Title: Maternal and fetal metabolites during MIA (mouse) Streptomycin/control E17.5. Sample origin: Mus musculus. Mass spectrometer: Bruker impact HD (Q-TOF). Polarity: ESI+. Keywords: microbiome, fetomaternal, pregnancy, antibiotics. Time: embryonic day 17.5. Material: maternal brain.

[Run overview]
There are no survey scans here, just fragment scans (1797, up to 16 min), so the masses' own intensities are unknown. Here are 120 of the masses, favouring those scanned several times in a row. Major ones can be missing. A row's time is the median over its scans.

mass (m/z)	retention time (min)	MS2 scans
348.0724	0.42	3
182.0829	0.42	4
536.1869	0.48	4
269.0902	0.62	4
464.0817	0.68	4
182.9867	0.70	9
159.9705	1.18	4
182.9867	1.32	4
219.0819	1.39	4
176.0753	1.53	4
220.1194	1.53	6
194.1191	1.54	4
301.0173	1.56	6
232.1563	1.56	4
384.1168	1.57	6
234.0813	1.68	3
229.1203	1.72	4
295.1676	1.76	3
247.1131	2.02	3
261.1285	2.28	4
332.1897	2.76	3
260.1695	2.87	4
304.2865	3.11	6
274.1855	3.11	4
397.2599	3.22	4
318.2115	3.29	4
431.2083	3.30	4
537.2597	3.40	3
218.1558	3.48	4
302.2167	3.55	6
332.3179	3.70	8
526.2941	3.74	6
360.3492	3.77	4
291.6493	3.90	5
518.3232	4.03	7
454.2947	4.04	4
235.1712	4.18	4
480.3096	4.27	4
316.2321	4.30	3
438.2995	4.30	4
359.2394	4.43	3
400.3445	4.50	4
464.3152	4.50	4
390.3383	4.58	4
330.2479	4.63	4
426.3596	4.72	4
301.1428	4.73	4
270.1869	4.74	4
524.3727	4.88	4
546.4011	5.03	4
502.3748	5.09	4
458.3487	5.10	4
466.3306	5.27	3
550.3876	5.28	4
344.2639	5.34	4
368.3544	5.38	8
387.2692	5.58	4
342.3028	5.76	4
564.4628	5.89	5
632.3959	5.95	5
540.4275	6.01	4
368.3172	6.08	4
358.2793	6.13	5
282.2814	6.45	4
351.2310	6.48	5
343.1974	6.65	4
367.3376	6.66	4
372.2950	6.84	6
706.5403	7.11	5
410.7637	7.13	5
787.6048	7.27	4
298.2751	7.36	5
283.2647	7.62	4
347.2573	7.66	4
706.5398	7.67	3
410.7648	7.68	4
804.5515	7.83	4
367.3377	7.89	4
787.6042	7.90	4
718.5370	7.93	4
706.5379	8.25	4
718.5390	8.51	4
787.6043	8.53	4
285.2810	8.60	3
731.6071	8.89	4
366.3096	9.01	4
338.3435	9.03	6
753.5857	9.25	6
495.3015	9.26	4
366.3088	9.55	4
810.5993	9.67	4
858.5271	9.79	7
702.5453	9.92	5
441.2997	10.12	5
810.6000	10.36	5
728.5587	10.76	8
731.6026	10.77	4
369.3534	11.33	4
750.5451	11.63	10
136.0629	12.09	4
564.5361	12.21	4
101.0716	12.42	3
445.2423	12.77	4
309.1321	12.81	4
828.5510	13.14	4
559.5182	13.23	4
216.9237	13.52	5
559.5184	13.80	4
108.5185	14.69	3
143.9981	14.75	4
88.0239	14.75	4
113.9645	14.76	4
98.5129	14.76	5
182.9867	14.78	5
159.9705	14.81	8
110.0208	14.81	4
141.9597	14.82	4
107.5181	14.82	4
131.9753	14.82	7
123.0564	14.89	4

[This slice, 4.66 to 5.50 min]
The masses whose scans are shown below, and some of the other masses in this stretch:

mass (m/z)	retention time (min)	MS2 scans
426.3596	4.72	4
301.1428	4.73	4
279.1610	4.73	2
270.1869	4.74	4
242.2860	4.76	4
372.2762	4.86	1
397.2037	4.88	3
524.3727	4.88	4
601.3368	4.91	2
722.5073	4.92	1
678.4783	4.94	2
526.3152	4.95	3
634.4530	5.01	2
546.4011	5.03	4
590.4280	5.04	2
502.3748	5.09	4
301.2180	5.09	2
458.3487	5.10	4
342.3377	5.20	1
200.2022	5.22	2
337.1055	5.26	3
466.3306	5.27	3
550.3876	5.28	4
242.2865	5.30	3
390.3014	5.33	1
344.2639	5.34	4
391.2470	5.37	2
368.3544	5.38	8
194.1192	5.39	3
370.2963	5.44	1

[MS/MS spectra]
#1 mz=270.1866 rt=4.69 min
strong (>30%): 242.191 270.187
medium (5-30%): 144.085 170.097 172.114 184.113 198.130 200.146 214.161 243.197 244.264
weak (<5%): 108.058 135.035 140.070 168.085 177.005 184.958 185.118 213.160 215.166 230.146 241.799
Ion formula probably C18H24NO+. This scan alone may not settle the call.
Fragment ions: 270.187: C18H24NO+ precursor; 242.191: C17H24N+ (CO lost); 214.161: C15H20N+ (C3H4O lost); 198.130: C14H16N+ (C4H8O lost); 184.113: C13H14N+ (C5H10O lost); 172.114: C12H14N+ (C6H10O lost); 170.097: C12H12N+

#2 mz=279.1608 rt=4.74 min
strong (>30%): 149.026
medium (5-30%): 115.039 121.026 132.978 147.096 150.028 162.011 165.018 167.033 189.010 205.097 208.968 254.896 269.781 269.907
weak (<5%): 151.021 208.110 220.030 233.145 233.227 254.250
C16H23O4+; most likely C16H22O4 as [M+H]+. No structure assigned. Some main peaks are unassigned, so the spectrum may be mixed.

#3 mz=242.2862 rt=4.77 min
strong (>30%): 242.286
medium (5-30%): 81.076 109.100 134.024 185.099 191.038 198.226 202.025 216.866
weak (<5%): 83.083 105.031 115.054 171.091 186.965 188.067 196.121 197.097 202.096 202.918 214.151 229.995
Ion formula probably C16H36N+. This scan alone may not settle the call.

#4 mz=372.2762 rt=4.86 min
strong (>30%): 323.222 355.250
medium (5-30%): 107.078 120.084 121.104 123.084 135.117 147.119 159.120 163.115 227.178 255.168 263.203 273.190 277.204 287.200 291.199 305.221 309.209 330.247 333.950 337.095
Ion formula probably C20H38NO5+.
Fragment ions: 355.250: C20H35O5+ (NH3 lost); 323.222: C19H31O4+; 309.209: C18H29O4+; 291.199: C18H27O3+; 287.200: C19H27O2+; 277.204: C17H27NO2+•; 263.203: C17H27O2+; 147.119: C11H15+; 135.117: C10H15+

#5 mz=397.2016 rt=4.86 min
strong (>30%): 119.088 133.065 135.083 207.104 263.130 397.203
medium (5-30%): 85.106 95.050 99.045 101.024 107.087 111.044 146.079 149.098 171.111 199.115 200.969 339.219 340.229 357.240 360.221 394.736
Fragments with one fitting formula: 101.024 C4H5O3+, 95.050 C6H7O+.

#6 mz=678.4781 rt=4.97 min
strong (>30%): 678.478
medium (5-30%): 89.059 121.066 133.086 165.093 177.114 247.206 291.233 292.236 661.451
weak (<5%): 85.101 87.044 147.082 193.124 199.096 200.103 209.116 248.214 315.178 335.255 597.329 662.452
[M+NH4]+ of C35H64O11; a weak lead is CCCCCCCCCc1ccc(OCCOCCOCCOCCOCCOCCOCCOCCOCCOCCO)cc1 or something close to it.
Chance of each structure for C35H64O11 [M+NH4]+: CCCCCCCCCc1ccc(OCCOCCOCCOCCOCCOCCOCCOCCOCCOCCO)cc1, p=27%; CCCCCCC(C)(C)c1ccc(OCCOCCOCCOCCOCCOCCOCCOCCOCCOCCO)cc1, p=16%; CC(C)CC(C)CC(C)c1ccc(OCCOCCOCCOCCOCCOCCOCCOCCOCCOCCO)cc1, p=4%; none of these, p=53%
Fragment ions: 678.478: C35H68NO11+ precursor; 661.451: C35H65O11+ (NH3 lost); 315.178: C23H23O+; 291.233: C19H31O2+; 248.214: C17H28O+•; 247.206: C17H27O+; 193.124: C12H17O2+; 177.114: C8H17O4+; 165.093: C10H13O2+; 133.086: C6H13O3+; 121.066: C8H9O+; 89.059: C4H9O2+; 87.044: C4H7O2+; 85.101: C6H13+

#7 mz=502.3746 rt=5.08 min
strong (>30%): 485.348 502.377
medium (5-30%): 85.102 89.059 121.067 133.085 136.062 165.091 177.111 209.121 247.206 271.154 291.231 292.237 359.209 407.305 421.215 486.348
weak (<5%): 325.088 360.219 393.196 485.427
C27H52NO7+; most likely C27H48O7 as [M+NH4]+. No structure assigned. Likely class: Benzene and substituted derivatives.
Chance of each structure for C27H48O7 [M+NH4]+: CCCCCCC(C)(C)c1ccc(OCCOCCOCCOCCOCCOCCO)cc1, p=13%; CCCCCCCCCc1ccc(OCCOCCOCCOCCOCCOCCO)cc1, p=12%; none of these, p=75%
Fragment ions: 502.377: C27H52NO7+ precursor; 485.348: C27H49O7+ (NH3 lost); 359.209: C18H31O7+; 271.154: C14H23O5+; 247.206: C17H27O+; 165.091: C10H13O2+; 85.102: C6H13+

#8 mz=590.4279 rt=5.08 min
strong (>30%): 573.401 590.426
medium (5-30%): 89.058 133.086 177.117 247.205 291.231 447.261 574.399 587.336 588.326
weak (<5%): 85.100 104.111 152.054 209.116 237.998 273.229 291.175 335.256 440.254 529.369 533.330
Ion formula probably C31H60NO9+. This scan alone may not settle the call.
Fragment ions: 590.426: C31H60NO9+ precursor; 574.399: C30H56NO9+ (CH4 lost); 573.401: C31H57O9+ (NH3 lost); 447.261: C22H39O9+; 291.175: C21H23O+; 177.117: C11H15NO+•

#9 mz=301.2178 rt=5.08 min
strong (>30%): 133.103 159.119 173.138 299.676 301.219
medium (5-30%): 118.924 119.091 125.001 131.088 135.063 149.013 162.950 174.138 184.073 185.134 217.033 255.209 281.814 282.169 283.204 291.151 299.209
Ion formula C20H29O2+; adduct and structure open. Some main peaks are unassigned, so the spectrum may be mixed.

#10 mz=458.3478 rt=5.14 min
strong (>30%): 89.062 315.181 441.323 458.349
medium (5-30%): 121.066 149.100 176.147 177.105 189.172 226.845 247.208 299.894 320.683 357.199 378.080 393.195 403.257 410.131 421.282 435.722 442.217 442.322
Ion formula C25H48NO6+; adduct and structure open. This scan alone may not settle the call.

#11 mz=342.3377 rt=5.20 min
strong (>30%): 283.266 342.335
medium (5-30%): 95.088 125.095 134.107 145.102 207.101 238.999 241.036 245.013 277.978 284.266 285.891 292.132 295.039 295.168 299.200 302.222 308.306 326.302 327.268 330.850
Unknown.

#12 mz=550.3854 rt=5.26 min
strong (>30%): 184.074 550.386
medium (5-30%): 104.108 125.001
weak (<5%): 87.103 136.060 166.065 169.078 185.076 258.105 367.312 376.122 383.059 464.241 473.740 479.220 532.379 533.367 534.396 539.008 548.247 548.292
LPC 20:1, C28H56NO7P, [M+H]+; lysophosphatidylcholine by its class-specific fragments. The chain is known only by its carbons and double bonds.
Fragment ions: 550.386: C28H57NO7P+ precursor; 184.074: C5H15NO4P+; 125.001: C2H6O4P+; 104.108: C5H14NO+

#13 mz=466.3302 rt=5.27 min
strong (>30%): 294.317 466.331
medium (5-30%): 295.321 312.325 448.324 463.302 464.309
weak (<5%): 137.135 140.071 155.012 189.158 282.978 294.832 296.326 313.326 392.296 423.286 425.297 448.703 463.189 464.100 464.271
Tentatively the lipid LPE O-18:1 (C23H48NO6P, [M+H]+). This scan alone may not settle the call.
Fragment ions: 466.331: C23H49NO6P+ precursor; 448.324: C23H47NO5P+ (H2O lost); 392.296: C20H43NO4P+ (C3H6O2 lost); 294.317: C20H40N+; 155.012: C3H8O5P+

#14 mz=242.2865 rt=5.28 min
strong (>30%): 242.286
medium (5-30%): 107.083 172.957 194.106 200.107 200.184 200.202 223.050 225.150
Ion formula probably C16H36N+. This scan alone may not settle the call.

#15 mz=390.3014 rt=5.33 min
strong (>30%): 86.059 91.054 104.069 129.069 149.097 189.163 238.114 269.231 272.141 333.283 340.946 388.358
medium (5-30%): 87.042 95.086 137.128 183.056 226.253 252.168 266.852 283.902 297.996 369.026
Fragments with one fitting formula: 149.097 C10H13O+, 95.086 C7H11+, 91.054 C7H7+.

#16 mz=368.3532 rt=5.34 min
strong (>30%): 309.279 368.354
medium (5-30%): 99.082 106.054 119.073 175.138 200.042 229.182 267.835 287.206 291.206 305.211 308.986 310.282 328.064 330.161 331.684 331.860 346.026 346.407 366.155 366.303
Ion formula probably C23H46NO2+.

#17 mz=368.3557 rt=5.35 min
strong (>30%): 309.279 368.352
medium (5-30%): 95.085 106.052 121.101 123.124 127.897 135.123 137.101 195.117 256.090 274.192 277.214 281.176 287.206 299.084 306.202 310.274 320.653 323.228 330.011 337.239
Ion formula probably C23H46NO2+. This scan alone may not settle the call.
Fragment ions: 368.352: C23H46NO2+ precursor; 310.274: C19H36NO2+ (C4H10 lost); 309.279: C20H37O2+ (C3H9N lost); 95.085: C7H11+

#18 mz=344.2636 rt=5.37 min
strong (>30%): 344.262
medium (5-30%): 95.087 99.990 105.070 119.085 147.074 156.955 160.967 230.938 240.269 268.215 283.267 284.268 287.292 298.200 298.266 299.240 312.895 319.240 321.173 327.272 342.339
Fragments with one fitting formula: 105.070 C8H9+, 95.087 C7H11+.

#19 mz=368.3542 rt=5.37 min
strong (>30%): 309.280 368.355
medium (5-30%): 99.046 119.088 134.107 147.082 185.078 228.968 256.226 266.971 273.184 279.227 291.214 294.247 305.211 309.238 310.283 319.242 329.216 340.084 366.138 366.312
Ion formula probably C23H46NO2+.
Fragment ions: 368.355: C23H46NO2+ precursor; 309.280: C20H37O2+ (C3H9N lost)

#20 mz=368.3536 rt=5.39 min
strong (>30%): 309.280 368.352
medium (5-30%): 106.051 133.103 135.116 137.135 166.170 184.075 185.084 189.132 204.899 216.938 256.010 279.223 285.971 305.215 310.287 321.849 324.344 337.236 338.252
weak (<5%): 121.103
Ion formula probably C23H46NO2+.
Fragment ions: 368.352: C23H46NO2+ precursor; 309.280: C20H37O2+ (C3H9N lost); 133.103: C10H13+; 121.103: C9H13+

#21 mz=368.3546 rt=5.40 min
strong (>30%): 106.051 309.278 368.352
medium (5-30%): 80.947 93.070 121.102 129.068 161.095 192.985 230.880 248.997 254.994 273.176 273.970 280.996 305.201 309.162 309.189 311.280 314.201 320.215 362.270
Ion formula probably C23H46NO2+.

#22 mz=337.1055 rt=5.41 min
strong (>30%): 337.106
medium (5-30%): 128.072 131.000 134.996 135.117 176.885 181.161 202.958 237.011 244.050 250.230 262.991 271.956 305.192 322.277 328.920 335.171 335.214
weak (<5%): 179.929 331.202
Fragments with one fitting formula: 135.117 C10H15+, 128.072 C6H10NO2+.

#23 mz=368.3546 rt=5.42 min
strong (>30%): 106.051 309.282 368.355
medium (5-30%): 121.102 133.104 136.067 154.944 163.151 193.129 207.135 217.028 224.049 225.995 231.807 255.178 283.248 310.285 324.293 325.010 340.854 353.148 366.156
Ion formula probably C23H46NO2+.

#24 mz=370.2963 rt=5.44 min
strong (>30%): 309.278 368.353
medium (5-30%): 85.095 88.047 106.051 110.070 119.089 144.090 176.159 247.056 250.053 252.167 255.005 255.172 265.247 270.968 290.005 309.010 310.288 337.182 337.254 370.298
Ion formula probably C21H40NO4+.

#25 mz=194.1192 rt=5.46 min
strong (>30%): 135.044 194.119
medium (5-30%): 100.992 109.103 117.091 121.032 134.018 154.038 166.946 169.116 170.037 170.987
Ion formula probably C11H16NO2+. This scan alone may not settle the call.

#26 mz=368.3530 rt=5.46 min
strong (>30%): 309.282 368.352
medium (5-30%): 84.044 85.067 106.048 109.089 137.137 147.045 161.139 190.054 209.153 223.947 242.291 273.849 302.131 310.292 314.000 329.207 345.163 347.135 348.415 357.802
Ion formula probably C23H46NO2+.
Fragment ions: 368.352: C23H46NO2+ precursor; 309.282: C20H37O2+ (C3H9N lost); 84.044: C4H6NO+

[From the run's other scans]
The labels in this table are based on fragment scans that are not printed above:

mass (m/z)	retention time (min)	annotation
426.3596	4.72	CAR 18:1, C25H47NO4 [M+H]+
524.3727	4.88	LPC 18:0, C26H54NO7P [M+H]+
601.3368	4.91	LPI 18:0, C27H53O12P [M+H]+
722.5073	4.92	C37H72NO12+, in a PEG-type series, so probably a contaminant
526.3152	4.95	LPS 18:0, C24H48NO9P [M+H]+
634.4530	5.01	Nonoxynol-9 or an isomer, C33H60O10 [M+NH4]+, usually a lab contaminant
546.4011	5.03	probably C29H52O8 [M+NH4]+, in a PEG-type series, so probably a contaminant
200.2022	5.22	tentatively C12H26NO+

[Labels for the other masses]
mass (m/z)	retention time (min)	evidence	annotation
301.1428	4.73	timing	probably [M+Na]+ of the molecule that gives 279.1610 (C16H22O4)
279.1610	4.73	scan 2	probably C16H22O4 [M+H]+ (the spectrum may be mixed)
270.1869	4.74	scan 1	tentatively C18H24NO+
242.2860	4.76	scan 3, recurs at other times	tentatively C16H36N+ (perhaps background, or a peak's tail)
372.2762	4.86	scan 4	tentatively C20H38NO5+
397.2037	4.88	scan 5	no label
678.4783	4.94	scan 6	tentatively CCCCCCCCCc1ccc(OCCOCCOCCOCCOCCOCCOCCOCCOCCOCCO)cc1 or an isomer, C35H64O11 [M+NH4]+, usually a lab contaminant
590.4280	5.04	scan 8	tentatively C31H60NO9+, in a PEG-type series, so probably a contaminant
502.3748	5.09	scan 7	probably C27H48O7 [M+NH4]+, in a PEG-type series, so probably a contaminant
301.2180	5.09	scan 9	probably C20H29O2+ (the spectrum may be mixed)
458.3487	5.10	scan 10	probably C25H48NO6+, in a PEG-type series, so probably a contaminant
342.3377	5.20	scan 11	no label
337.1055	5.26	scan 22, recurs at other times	no label (perhaps background, or a peak's tail)
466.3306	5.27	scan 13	tentatively LPE O-18:1, C23H48NO6P [M+H]+
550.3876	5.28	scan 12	LPC 20:1, C28H56NO7P [M+H]+
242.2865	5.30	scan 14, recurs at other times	tentatively C16H36N+ (perhaps background, or a peak's tail)
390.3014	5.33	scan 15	no label
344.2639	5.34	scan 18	no label
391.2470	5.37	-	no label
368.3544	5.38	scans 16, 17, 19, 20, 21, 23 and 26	tentatively C23H46NO2+
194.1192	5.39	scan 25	tentatively C11H16NO2+
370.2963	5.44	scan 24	tentatively C21H40NO4+

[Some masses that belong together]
- At 4.73 min, 2 masses probably come from one molecule, C16H22O4: 279.1610 [M+H]+ and 301.1428 [M+Na]+.